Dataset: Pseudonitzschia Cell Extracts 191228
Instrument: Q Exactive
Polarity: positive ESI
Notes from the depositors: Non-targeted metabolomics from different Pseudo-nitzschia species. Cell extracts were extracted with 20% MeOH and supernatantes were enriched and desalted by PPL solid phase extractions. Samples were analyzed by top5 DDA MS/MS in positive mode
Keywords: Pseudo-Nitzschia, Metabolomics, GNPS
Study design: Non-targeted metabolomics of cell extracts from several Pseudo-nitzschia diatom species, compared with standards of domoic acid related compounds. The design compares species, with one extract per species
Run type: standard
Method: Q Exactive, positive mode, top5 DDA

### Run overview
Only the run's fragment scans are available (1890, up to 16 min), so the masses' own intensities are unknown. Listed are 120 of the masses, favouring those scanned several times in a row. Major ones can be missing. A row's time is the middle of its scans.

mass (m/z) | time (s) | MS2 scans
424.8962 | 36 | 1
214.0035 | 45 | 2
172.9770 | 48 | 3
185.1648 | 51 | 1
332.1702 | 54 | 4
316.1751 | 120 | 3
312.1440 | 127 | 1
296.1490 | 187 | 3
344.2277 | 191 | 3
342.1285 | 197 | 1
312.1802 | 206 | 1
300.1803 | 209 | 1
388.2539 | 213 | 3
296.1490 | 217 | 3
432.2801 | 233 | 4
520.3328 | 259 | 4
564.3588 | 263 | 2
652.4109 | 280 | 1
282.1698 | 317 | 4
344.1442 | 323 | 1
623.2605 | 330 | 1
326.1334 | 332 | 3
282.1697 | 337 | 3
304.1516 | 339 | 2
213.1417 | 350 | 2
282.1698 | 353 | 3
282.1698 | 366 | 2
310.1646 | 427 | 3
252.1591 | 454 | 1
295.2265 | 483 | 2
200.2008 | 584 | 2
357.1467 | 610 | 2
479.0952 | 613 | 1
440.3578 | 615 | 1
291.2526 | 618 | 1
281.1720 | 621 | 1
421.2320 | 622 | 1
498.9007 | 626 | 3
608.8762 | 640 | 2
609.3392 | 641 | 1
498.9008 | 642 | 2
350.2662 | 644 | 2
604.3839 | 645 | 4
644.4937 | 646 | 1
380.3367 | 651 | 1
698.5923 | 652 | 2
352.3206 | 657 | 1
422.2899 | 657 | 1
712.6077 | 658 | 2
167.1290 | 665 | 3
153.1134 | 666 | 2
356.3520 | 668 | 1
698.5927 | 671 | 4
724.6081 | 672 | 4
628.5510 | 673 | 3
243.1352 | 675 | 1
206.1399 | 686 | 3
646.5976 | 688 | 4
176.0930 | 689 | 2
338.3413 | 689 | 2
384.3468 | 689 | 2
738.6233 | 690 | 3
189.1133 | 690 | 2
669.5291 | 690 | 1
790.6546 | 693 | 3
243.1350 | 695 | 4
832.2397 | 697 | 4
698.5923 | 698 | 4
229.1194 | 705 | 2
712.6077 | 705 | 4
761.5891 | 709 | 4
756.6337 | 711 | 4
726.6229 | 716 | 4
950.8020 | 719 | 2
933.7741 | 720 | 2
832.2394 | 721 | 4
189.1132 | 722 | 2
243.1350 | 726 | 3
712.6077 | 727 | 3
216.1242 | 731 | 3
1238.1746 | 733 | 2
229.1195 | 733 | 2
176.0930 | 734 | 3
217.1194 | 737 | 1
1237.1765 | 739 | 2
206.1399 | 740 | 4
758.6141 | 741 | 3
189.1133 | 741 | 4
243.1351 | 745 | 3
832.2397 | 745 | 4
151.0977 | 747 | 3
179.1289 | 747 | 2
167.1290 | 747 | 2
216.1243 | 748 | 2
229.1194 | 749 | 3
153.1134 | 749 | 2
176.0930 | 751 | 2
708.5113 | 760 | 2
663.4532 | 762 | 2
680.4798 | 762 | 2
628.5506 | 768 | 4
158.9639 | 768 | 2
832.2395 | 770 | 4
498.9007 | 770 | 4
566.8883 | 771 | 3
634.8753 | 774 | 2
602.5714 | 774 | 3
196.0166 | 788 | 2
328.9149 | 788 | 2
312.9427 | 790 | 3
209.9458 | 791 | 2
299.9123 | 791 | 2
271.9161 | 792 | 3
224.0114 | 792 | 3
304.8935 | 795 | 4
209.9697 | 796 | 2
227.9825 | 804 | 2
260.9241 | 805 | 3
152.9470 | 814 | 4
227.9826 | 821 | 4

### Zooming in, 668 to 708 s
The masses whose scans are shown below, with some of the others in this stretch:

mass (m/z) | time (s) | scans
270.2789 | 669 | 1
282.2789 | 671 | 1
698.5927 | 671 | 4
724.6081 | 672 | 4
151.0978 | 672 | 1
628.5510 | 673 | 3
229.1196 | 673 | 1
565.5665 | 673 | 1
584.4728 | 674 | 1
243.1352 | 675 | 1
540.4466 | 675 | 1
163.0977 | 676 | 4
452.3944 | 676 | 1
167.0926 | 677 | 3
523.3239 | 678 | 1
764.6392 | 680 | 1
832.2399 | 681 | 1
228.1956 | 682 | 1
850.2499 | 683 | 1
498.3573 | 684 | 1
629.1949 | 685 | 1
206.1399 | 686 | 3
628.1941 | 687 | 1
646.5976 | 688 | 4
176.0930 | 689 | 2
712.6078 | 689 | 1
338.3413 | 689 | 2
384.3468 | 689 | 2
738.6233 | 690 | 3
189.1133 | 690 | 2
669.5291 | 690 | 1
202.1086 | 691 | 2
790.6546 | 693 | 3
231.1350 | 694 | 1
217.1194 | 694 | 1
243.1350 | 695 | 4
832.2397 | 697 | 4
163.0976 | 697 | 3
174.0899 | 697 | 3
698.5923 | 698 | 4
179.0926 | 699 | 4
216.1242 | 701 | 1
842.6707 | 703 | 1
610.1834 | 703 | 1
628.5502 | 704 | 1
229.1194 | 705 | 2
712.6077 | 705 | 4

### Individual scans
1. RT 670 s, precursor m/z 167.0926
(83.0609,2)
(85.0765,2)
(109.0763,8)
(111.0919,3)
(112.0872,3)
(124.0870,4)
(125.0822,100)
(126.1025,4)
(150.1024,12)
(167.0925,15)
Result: Ion C7H11N4O+, likely [M+H]+ of C7H10N4O; structure open. (p = 0.94). Class: Organonitrogen compounds.
Candidates for C7H10N4O [M+H]+, with the chance of each: CC(=O)Nc1nc(C)nc(C)n1 (in silico): 6%; CC(=O)Nc1nnc(C)c(C)n1 (in silico): 5%; N-[6-(methylamino)pyrimidin-4-yl]acetamide, CNc1cc(NC(C)=O)ncn1: 4%; none of these: 85%
Peaks: 109.0763 C6H9N2+ (loss of CH2N2O); 124.0870 C6H10N3+ (loss of HNCO); 125.0822 C5H9N4+ (loss of C2H2O); 167.0925 C7H11N4O+ precursor

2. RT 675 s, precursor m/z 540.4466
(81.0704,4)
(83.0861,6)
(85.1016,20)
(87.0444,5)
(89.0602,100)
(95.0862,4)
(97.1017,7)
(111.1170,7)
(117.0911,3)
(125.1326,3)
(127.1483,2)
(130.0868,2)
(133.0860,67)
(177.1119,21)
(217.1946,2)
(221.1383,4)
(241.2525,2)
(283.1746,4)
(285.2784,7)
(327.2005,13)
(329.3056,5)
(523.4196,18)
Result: [M+NH4]+ of C28H58O8; a weak lead is CCCCCCCCCCCCCCOCCOCCOCCOCCOCCOCCOCCO or something close to it. (p = 0.52). Class: Organooxygen compounds.
Peaks: 83.0861 C6H11+; 85.1016 C6H13+; 87.0444 C4H7O2+; 97.1017 C7H13+; 111.1170 C8H15+

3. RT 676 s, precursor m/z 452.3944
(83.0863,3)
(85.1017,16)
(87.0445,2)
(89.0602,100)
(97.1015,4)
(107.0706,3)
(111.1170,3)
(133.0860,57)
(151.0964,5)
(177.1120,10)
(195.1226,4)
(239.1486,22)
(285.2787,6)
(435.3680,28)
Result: Likely CCCCCCCCCCCCCCOCCOCCOCCOCCOCCO or a close isomer (C24H50O6, [M+NH4]+). (p = 0.73). Class: Organooxygen compounds.
Peaks: 85.1017 C6H13+; 151.0964 C6H15O4+; 195.1226 C8H19O5+; 239.1486 C10H23O6+; 435.3680 C24H51O6+ (loss of NH3)

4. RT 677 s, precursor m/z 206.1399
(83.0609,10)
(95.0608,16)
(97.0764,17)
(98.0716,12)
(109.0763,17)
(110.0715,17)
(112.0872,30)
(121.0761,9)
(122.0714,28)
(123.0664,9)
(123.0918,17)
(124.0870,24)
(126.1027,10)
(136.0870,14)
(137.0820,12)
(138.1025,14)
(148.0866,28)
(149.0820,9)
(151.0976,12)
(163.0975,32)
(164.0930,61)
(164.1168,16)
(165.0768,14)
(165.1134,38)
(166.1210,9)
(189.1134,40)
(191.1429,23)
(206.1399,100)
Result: Composition C10H16N5+; not identified further. (p = 0.97).
Peaks: 83.0609 C4H7N2+ (loss of C6H9N3); 95.0608 C5H7N2+ (loss of C5H9N3); 97.0764 C5H9N2+ (loss of C5H7N3); 98.0716 C4H8N3+ (loss of C6H8N2); 109.0763 C6H9N2+ (loss of C4H7N3); 110.0715 C5H8N3+ (loss of C5H8N2); 112.0872 C5H10N3+ (loss of C5H6N2); 121.0761 C7H9N2+ (loss of C3H7N3); 122.0714 C6H8N3+ (loss of C4H8N2); 123.0664 C5H7N4+ (loss of C5H9N); 123.0918 C7H11N2+ (loss of C3H5N3); 124.0870 C6H10N3+ (loss of C4H6N2); 126.1027 C6H12N3+ (loss of C4H4N2); 136.0870 C7H10N3+ (loss of C3H6N2); 137.0820 C6H9N4+ (loss of C4H7N); 138.1025 C7H12N3+ (loss of C3H4N2); 148.0866 C8H10N3+ (loss of C2H6N2); 149.0820 C7H9N4+ (loss of C3H7N); 151.0976 C7H11N4+ (loss of C3H5N); 163.0975 C8H11N4+ (loss of C2H5N); 164.0930 C7H10N5+ (loss of C3H6); 165.1134 C8H13N4+ (loss of C2H3N); 166.1210 C8H14N4+•; 189.1134 C10H13N4+ (loss of NH3); 206.1399 C10H16N5+ precursor

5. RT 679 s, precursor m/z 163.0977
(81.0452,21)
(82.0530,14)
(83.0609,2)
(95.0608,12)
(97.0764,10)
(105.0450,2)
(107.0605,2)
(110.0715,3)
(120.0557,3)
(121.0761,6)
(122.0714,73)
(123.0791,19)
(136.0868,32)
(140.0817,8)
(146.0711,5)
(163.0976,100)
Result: Composition C8H11N4+; not identified further. (p = 1.00).
Peaks: 81.0452 C4H5N2+ (loss of C4H6N2); 95.0608 C5H7N2+ (loss of C3H4N2); 97.0764 C5H9N2+ (loss of C3H2N2); 110.0715 C5H8N3+ (loss of C3H3N); 120.0557 C6H6N3+ (loss of C2H5N); 121.0761 C7H9N2+ (loss of CH2N2); 122.0714 C6H8N3+ (loss of C2H3N); 123.0791 C6H9N3+•; 136.0868 C7H10N3+ (loss of HCN); 146.0711 C8H8N3+ (loss of NH3); 163.0976 C8H11N4+ precursor

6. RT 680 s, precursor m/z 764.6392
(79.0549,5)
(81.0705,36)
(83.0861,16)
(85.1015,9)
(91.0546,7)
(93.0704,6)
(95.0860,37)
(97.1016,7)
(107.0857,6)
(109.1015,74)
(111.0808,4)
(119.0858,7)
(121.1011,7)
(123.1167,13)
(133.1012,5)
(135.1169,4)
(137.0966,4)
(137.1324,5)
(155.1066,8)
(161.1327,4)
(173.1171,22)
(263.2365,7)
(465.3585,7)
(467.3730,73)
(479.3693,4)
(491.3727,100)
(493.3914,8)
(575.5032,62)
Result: Best ion formula, uncertain: C46H86NO7+. (p = 0.84).
Peaks: 79.0549 C6H7+; 81.0705 C6H9+; 83.0861 C6H11+; 85.1015 C6H13+; 91.0546 C7H7+; 93.0704 C7H9+; 95.0860 C7H11+; 97.1016 C7H13+; 107.0857 C8H11+; 109.1015 C8H13+; 111.0808 C7H11O+; 119.0858 C9H11+; 121.1011 C9H13+; 123.1167 C9H15+; 133.1012 C10H13+; 135.1169 C10H15+; 137.1324 C10H17+; 155.1066 C9H15O2+; 161.1327 C12H17+; 173.1171 C9H17O3+; 465.3585 C28H49O5+; 467.3730 C28H51O5+; 493.3914 C30H53O5+; 575.5032 C37H67O4+ (loss of C9H19NO3)

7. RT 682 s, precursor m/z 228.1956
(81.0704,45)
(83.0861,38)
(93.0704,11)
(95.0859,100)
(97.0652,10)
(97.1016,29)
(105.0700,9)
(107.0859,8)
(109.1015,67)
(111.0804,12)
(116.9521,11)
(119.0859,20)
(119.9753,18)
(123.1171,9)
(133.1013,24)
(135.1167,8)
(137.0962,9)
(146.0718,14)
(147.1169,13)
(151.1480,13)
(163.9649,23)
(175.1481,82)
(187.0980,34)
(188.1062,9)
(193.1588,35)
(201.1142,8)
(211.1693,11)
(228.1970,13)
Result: Composition C13H26NO2+; not identified further. (p = 1.00). Class: Fatty Acyls.
Peaks: 81.0704 C6H9+ (loss of C7H17NO2); 83.0861 C6H11+ (loss of C7H15NO2); 93.0704 C7H9+; 95.0859 C7H11+ (loss of C6H15NO2); 97.0652 C6H9O+ (loss of C7H17NO); 97.1016 C7H13+ (loss of C6H13NO2); 105.0700 C8H9+; 107.0859 C8H11+; 109.1015 C8H13+ (loss of C5H13NO2); 111.0804 C7H11O+ (loss of C6H15NO); 119.0859 C9H11+; 123.1171 C9H15+ (loss of C4H11NO2); 133.1013 C10H13+; 135.1167 C10H15+; 147.1169 C11H15+; 151.1480 C11H19+ (loss of C2H7NO2); 175.1481 C13H19+ (loss of 2 H2O + NH3); 193.1588 C13H21O+ (loss of H2O + NH3); 211.1693 C13H23O2+ (loss of NH3); 228.1970 C13H26NO2+ precursor

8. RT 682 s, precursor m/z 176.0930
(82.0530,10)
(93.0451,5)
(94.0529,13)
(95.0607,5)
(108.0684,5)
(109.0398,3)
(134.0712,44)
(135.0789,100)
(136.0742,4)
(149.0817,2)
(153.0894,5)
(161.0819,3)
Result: Composition C8H10N5+; not identified further. (p = 0.99).
Peaks: 93.0451 C5H5N2+ (loss of C3H5N3); 94.0529 C5H6N2+•; 95.0607 C5H7N2+ (loss of C3H3N3); 134.0712 C7H8N3+ (loss of CH2N2); 135.0789 C7H9N3+•

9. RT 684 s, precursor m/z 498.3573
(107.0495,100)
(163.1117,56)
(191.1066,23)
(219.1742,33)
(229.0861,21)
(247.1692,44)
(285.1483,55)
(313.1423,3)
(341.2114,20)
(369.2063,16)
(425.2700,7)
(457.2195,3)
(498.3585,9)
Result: Ion C31H48NO4+, likely [M+NH4]+ of C31H44O4; structure open. (p = 0.88).
Peaks: 107.0495 C7H7O+; 163.1117 C11H15O+; 191.1066 C12H15O2+; 219.1742 C15H23O+; 229.0861 C14H13O3+; 247.1692 C16H23O2+; 285.1483 C18H21O3+; 341.2114 C22H29O3+ (loss of C9H19NO); 369.2063 C23H29O4+ (loss of C8H19N); 425.2700 C27H37O4+ (loss of C4H11N); 498.3585 C31H48NO4+ precursor

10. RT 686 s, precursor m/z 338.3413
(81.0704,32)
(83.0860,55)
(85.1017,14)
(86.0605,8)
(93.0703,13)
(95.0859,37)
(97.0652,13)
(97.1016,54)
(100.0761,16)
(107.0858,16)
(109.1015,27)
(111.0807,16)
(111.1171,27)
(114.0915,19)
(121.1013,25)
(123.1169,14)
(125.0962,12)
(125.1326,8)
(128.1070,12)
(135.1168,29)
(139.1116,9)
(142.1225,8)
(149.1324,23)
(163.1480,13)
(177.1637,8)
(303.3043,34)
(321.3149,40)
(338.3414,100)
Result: Composition C22H44NO+; not identified further. (p = 1.00). Class: Fatty Acyls.
Peaks: 81.0704 C6H9+; 83.0860 C6H11+; 85.1017 C6H13+; 86.0605 C4H8NO+; 93.0703 C7H9+; 95.0859 C7H11+; 97.0652 C6H9O+; 97.1016 C7H13+; 100.0761 C5H10NO+; 107.0858 C8H11+; 109.1015 C8H13+; 111.0807 C7H11O+; 111.1171 C8H15+; 114.0915 C6H12NO+; 121.1013 C9H13+; 123.1169 C9H15+; 125.0962 C8H13O+; 125.1326 C9H17+; 128.1070 C7H14NO+; 135.1168 C10H15+; 139.1116 C9H15O+ (loss of C13H29N); 142.1225 C8H16NO+ (loss of C14H28); 149.1324 C11H17+; 163.1480 C12H19+; 177.1637 C13H21+; 338.3414 C22H44NO+ precursor

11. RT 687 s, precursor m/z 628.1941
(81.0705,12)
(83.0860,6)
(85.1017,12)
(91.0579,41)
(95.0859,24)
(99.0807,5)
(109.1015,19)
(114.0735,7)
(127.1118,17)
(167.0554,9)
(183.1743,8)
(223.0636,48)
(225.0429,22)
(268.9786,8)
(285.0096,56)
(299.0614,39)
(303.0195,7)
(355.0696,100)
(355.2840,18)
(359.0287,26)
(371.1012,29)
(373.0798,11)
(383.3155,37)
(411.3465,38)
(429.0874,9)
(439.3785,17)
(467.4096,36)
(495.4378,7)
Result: Likely siloxane background ion. (p = 0.95)

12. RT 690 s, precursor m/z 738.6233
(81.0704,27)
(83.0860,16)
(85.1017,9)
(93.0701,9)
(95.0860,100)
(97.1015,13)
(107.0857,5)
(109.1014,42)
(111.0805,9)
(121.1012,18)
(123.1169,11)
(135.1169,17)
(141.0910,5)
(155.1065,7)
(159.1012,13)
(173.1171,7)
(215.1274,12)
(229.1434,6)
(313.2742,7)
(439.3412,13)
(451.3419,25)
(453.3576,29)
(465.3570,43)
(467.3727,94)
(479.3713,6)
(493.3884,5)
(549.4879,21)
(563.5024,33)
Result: No formula scored well. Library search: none.

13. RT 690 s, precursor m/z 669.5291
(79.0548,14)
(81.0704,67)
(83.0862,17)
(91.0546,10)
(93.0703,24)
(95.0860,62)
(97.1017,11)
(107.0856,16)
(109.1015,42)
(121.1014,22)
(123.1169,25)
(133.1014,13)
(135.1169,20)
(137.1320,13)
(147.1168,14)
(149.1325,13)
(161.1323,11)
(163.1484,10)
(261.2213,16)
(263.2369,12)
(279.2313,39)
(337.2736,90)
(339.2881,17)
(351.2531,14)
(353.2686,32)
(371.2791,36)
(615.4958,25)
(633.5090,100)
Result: Best ion formula, uncertain: C39H73O8+.
Peaks: 79.0548 C6H7+; 81.0704 C6H9+; 83.0862 C6H11+; 91.0546 C7H7+; 93.0703 C7H9+; 95.0860 C7H11+; 97.1017 C7H13+; 107.0856 C8H11+; 109.1015 C8H13+; 121.1014 C9H13+; 123.1169 C9H15+; 133.1014 C10H13+; 135.1169 C10H15+; 137.1320 C10H17+; 147.1168 C11H15+; 149.1325 C11H17+; 161.1323 C12H17+; 163.1484 C12H19+; 261.2213 C18H29O+; 263.2369 C18H31O+; 337.2736 C21H37O3+; 351.2531 C21H35O4+; 353.2686 C21H37O4+; 371.2791 C21H39O5+; 633.5090 C39H69O6+ (loss of 2 H2O)

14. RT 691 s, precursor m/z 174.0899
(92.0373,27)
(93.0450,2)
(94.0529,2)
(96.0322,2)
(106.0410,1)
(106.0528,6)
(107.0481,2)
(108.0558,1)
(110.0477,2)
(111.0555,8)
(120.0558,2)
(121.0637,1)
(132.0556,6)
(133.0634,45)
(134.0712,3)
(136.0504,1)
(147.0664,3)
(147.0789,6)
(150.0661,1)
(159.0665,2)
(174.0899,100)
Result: Losses from the precursor: HCN to 147.0789. No formula scored well. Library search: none.

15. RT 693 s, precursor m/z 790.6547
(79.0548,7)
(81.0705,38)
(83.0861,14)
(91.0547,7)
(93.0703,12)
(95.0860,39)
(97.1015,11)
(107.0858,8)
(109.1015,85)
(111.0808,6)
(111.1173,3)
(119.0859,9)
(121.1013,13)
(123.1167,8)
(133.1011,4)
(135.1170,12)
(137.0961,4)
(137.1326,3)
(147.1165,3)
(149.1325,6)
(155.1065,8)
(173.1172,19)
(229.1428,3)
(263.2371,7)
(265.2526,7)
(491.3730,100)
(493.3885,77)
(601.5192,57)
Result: Ion C48H88NO7+, likely [M+NH4]+ of C48H84O7; structure open. (p = 0.94). Class: Glycerolipids.
Peaks: 79.0548 C6H7+; 81.0705 C6H9+; 83.0861 C6H11+; 91.0547 C7H7+; 93.0703 C7H9+; 95.0860 C7H11+; 97.1015 C7H13+; 107.0858 C8H11+; 109.1015 C8H13+; 111.0808 C7H11O+; 119.0859 C9H11+; 121.1013 C9H13+; 123.1167 C9H15+; 135.1170 C10H15+; 149.1325 C11H17+; 155.1065 C9H15O2+; 173.1172 C9H17O3+; 263.2371 C18H31O+; 265.2526 C18H33O+; 491.3730 C30H51O5+; 493.3885 C30H53O5+; 601.5192 C39H69O4+ (loss of C9H19NO3)

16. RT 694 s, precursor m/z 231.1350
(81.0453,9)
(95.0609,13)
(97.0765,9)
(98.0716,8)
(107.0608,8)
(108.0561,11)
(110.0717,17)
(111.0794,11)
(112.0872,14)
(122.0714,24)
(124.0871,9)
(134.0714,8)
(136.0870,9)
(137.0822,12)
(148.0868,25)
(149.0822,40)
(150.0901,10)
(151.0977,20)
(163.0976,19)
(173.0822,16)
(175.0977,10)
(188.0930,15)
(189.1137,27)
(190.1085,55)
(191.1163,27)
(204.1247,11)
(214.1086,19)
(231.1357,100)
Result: Composition C11H15N6+; not identified further. Another ion of the same compound would help confirm this. (p = 0.97).
Peaks: 81.0453 C4H5N2+ (loss of C7H10N4); 95.0609 C5H7N2+ (loss of C6H8N4); 97.0765 C5H9N2+ (loss of C6H6N4); 98.0716 C4H8N3+ (loss of C7H7N3); 107.0608 C6H7N2+ (loss of C5H8N4); 108.0561 C5H6N3+ (loss of C6H9N3); 110.0717 C5H8N3+ (loss of C6H7N3); 112.0872 C5H10N3+ (loss of C6H5N3); 122.0714 C6H8N3+ (loss of C5H7N3); 124.0871 C6H10N3+ (loss of C5H5N3); 134.0714 C7H8N3+ (loss of C4H7N3); 136.0870 C7H10N3+ (loss of C4H5N3); 137.0822 C6H9N4+ (loss of C5H6N2); 148.0868 C8H10N3+ (loss of C3H5N3); 149.0822 C7H9N4+ (loss of C4H6N2); 150.0901 C7H10N4+•; 151.0977 C7H11N4+ (loss of C4H4N2); 163.0976 C8H11N4+ (loss of C3H4N2); 173.0822 C9H9N4+ (loss of C2H6N2); 175.0977 C9H11N4+ (loss of C2H4N2); 188.0930 C9H10N5+ (loss of C2H5N); 189.1137 C10H13N4+ (loss of CH2N2); 190.1085 C9H12N5+ (loss of C2H3N); 191.1163 C9H13N5+•; 204.1247 C10H14N5+ (loss of HCN); 214.1086 C11H12N5+ (loss of NH3); 231.1357 C11H15N6+ precursor

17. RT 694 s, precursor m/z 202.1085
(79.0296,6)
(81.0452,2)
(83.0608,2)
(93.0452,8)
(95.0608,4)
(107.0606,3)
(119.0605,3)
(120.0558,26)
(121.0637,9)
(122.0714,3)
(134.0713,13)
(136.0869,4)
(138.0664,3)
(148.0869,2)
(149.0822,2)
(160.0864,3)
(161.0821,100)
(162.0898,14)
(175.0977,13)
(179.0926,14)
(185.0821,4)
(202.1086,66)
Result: Composition C10H12N5+; not identified further. (p = 0.99).
Peaks: 79.0296 C4H3N2+ (loss of C6H9N3); 93.0452 C5H5N2+ (loss of C5H7N3); 120.0558 C6H6N3+ (loss of C4H6N2); 134.0713 C7H8N3+ (loss of C3H4N2); 161.0821 C8H9N4+ (loss of C2H3N); 162.0898 C8H10N4+•; 175.0977 C9H11N4+ (loss of HCN); 202.1086 C10H12N5+ precursor

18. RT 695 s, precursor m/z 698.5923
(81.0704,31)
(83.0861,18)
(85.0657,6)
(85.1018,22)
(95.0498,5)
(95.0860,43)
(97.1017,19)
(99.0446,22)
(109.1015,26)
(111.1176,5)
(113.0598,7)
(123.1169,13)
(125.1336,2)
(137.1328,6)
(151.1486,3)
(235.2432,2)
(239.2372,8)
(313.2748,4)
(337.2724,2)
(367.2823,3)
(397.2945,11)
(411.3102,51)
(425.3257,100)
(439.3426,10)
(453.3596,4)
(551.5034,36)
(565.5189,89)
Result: Composition C41H80NO7+; not identified further. (p = 0.99). Class: Glycerolipids.
Peaks: 81.0704 C6H9+; 83.0861 C6H11+; 85.0657 C5H9O+; 85.1018 C6H13+; 95.0498 C6H7O+; 95.0860 C7H11+; 97.1017 C7H13+; 99.0446 C5H7O2+; 109.1015 C8H13+; 111.1176 C8H15+; 113.0598 C6H9O2+; 123.1169 C9H15+; 137.1328 C10H17+; 239.2372 C16H31O+; 313.2748 C19H37O3+; 439.3426 C26H47O5+; 551.5034 C35H67O4+ (loss of C6H13NO3); 565.5189 C36H69O4+ (loss of C5H11NO3)

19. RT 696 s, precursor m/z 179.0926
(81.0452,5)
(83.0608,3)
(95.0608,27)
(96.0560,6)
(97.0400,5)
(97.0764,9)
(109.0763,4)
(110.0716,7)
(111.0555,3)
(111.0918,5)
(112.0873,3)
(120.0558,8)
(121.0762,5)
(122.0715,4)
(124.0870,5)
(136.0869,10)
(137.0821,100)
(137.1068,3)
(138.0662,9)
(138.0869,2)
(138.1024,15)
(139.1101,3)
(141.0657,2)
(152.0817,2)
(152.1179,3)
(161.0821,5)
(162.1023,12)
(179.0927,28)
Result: Composition C8H11N4O+; not identified further. (p = 0.96).
Peaks: 81.0452 C4H5N2+ (loss of C4H6N2O); 95.0608 C5H7N2+ (loss of C3H4N2O); 96.0560 C4H6N3+ (loss of C4H5NO); 97.0400 C4H5N2O+ (loss of C4H6N2); 97.0764 C5H9N2+ (loss of C3H2N2O); 110.0716 C5H8N3+ (loss of C3H3NO); 111.0918 C6H11N2+ (loss of C2N2O); 120.0558 C6H6N3+ (loss of C2H5NO); 121.0762 C7H9N2+ (loss of CH2N2O); 122.0715 C6H8N3+ (loss of C2H3NO); 124.0870 C6H10N3+ (loss of C2HNO); 136.0869 C7H10N3+ (loss of HNCO); 137.0821 C6H9N4+ (loss of C2H2O); 138.0662 C6H8N3O+ (loss of C2H3N); 161.0821 C8H9N4+ (loss of H2O); 179.0927 C8H11N4O+ precursor

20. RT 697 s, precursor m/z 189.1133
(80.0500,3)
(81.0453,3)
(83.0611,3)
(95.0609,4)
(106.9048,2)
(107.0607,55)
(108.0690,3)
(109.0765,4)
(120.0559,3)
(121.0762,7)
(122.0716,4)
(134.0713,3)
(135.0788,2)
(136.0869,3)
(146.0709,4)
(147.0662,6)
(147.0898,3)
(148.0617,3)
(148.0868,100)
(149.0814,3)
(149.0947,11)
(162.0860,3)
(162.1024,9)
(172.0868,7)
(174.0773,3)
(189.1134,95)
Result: Composition C10H13N4+; not identified further. (p = 0.99).
Peaks: 107.0607 C6H7N2+ (loss of C4H6N2); 121.0762 C7H9N2+ (loss of C3H4N2); 147.0662 C7H7N4+ (loss of C3H6); 148.0868 C8H10N3+ (loss of C2H3N); 149.0947 C8H11N3+•; 162.1024 C9H12N3+ (loss of HCN); 172.0868 C10H10N3+ (loss of NH3); 189.1134 C10H13N4+ precursor

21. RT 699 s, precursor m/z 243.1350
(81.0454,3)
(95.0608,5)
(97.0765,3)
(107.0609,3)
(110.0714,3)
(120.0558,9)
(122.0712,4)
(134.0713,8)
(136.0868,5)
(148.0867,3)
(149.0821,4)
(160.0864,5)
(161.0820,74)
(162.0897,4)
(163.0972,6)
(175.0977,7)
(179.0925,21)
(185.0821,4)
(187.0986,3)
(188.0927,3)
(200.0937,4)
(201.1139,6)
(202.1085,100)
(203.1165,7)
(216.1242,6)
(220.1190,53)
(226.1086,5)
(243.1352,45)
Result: Composition C12H15N6+; not identified further. Another ion of the same compound would help confirm this. (p = 0.97).
Peaks: 95.0608 C5H7N2+ (loss of C7H8N4); 120.0558 C6H6N3+ (loss of C6H9N3); 122.0712 C6H8N3+ (loss of C6H7N3); 134.0713 C7H8N3+ (loss of C5H7N3); 136.0868 C7H10N3+ (loss of C5H5N3); 160.0864 C9H10N3+ (loss of C3H5N3); 161.0820 C8H9N4+ (loss of C4H6N2); 163.0972 C8H11N4+ (loss of C4H4N2); 175.0977 C9H11N4+ (loss of C3H4N2); 200.0937 C10H10N5+ (loss of C2H5N); 201.1139 C11H13N4+ (loss of CH2N2); 202.1085 C10H12N5+ (loss of C2H3N); 216.1242 C11H14N5+ (loss of HCN); 226.1086 C12H12N5+ (loss of NH3); 243.1352 C12H15N6+ precursor

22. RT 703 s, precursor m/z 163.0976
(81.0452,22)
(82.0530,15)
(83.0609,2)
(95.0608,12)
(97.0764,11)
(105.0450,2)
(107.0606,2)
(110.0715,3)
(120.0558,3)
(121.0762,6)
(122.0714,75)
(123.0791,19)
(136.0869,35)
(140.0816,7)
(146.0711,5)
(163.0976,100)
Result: Composition C8H11N4+; not identified further. (p = 1.00).
Peaks: 81.0452 C4H5N2+ (loss of C4H6N2); 95.0608 C5H7N2+ (loss of C3H4N2); 97.0764 C5H9N2+ (loss of C3H2N2); 110.0715 C5H8N3+ (loss of C3H3N); 121.0762 C7H9N2+ (loss of CH2N2); 122.0714 C6H8N3+ (loss of C2H3N); 123.0791 C6H9N3+•; 136.0869 C7H10N3+ (loss of HCN); 146.0711 C8H8N3+ (loss of NH3); 163.0976 C8H11N4+ precursor

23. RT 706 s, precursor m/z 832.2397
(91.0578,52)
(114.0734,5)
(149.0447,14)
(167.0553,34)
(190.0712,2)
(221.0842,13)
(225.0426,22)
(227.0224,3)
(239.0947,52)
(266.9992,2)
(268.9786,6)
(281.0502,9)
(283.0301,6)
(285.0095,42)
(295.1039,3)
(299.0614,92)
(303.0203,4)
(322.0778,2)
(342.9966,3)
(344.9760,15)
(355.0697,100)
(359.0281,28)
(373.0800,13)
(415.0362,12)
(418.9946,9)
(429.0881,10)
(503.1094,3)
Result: Likely siloxane background ion. (p = 0.95)

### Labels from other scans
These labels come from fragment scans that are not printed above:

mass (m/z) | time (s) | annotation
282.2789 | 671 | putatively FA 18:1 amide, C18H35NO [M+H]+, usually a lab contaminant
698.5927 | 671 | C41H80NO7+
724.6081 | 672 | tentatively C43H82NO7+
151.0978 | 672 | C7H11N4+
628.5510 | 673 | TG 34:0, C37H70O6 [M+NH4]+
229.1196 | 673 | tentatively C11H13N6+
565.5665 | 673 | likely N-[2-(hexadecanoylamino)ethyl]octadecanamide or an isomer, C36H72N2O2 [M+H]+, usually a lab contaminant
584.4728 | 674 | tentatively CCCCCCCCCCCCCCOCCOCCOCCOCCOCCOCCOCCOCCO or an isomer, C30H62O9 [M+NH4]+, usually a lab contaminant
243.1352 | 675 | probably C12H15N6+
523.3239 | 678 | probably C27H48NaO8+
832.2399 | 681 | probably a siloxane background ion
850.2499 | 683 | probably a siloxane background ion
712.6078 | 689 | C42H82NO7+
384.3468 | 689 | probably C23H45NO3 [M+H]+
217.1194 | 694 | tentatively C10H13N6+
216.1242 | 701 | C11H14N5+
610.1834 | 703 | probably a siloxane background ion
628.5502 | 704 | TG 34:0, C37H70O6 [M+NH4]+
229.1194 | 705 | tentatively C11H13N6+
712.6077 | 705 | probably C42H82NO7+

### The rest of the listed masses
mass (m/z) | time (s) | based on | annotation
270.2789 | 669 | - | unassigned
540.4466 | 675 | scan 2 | tentatively CCCCCCCCCCCCCCOCCOCCOCCOCCOCCOCCOCCO or an isomer, C28H58O8 [M+NH4]+, usually a lab contaminant
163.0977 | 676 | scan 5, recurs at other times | C8H11N4+ (perhaps background, or a peak's tail)
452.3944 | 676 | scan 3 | likely CCCCCCCCCCCCCCOCCOCCOCCOCCOCCO or an isomer, C24H50O6 [M+NH4]+, usually a lab contaminant
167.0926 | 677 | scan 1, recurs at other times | probably C7H10N4O [M+H]+ (perhaps background, or a peak's tail)
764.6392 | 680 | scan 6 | tentatively C46H86NO7+
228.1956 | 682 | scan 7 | C13H26NO2+
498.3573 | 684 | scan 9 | probably C31H44O4 [M+NH4]+
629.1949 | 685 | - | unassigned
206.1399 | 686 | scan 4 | C10H16N5+
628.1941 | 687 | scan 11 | probably a siloxane background ion
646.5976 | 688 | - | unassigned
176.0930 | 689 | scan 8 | C8H10N5+
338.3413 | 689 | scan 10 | C22H44NO+
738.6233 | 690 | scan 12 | unassigned
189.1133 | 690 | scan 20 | C10H13N4+
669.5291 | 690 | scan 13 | tentatively C39H73O8+
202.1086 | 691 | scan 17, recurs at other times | C10H12N5+ (perhaps background, or a peak's tail)
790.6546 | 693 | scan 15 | probably C48H84O7 [M+NH4]+
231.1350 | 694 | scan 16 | probably C11H15N6+
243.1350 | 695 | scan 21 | probably C12H15N6+
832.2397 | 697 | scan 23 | probably a siloxane background ion
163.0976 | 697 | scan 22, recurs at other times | C8H11N4+ (perhaps background, or a peak's tail)
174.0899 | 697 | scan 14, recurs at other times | unassigned (perhaps background, or a peak's tail)
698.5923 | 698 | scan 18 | C41H80NO7+
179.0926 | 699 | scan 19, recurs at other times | C8H11N4O+ (perhaps background, or a peak's tail)
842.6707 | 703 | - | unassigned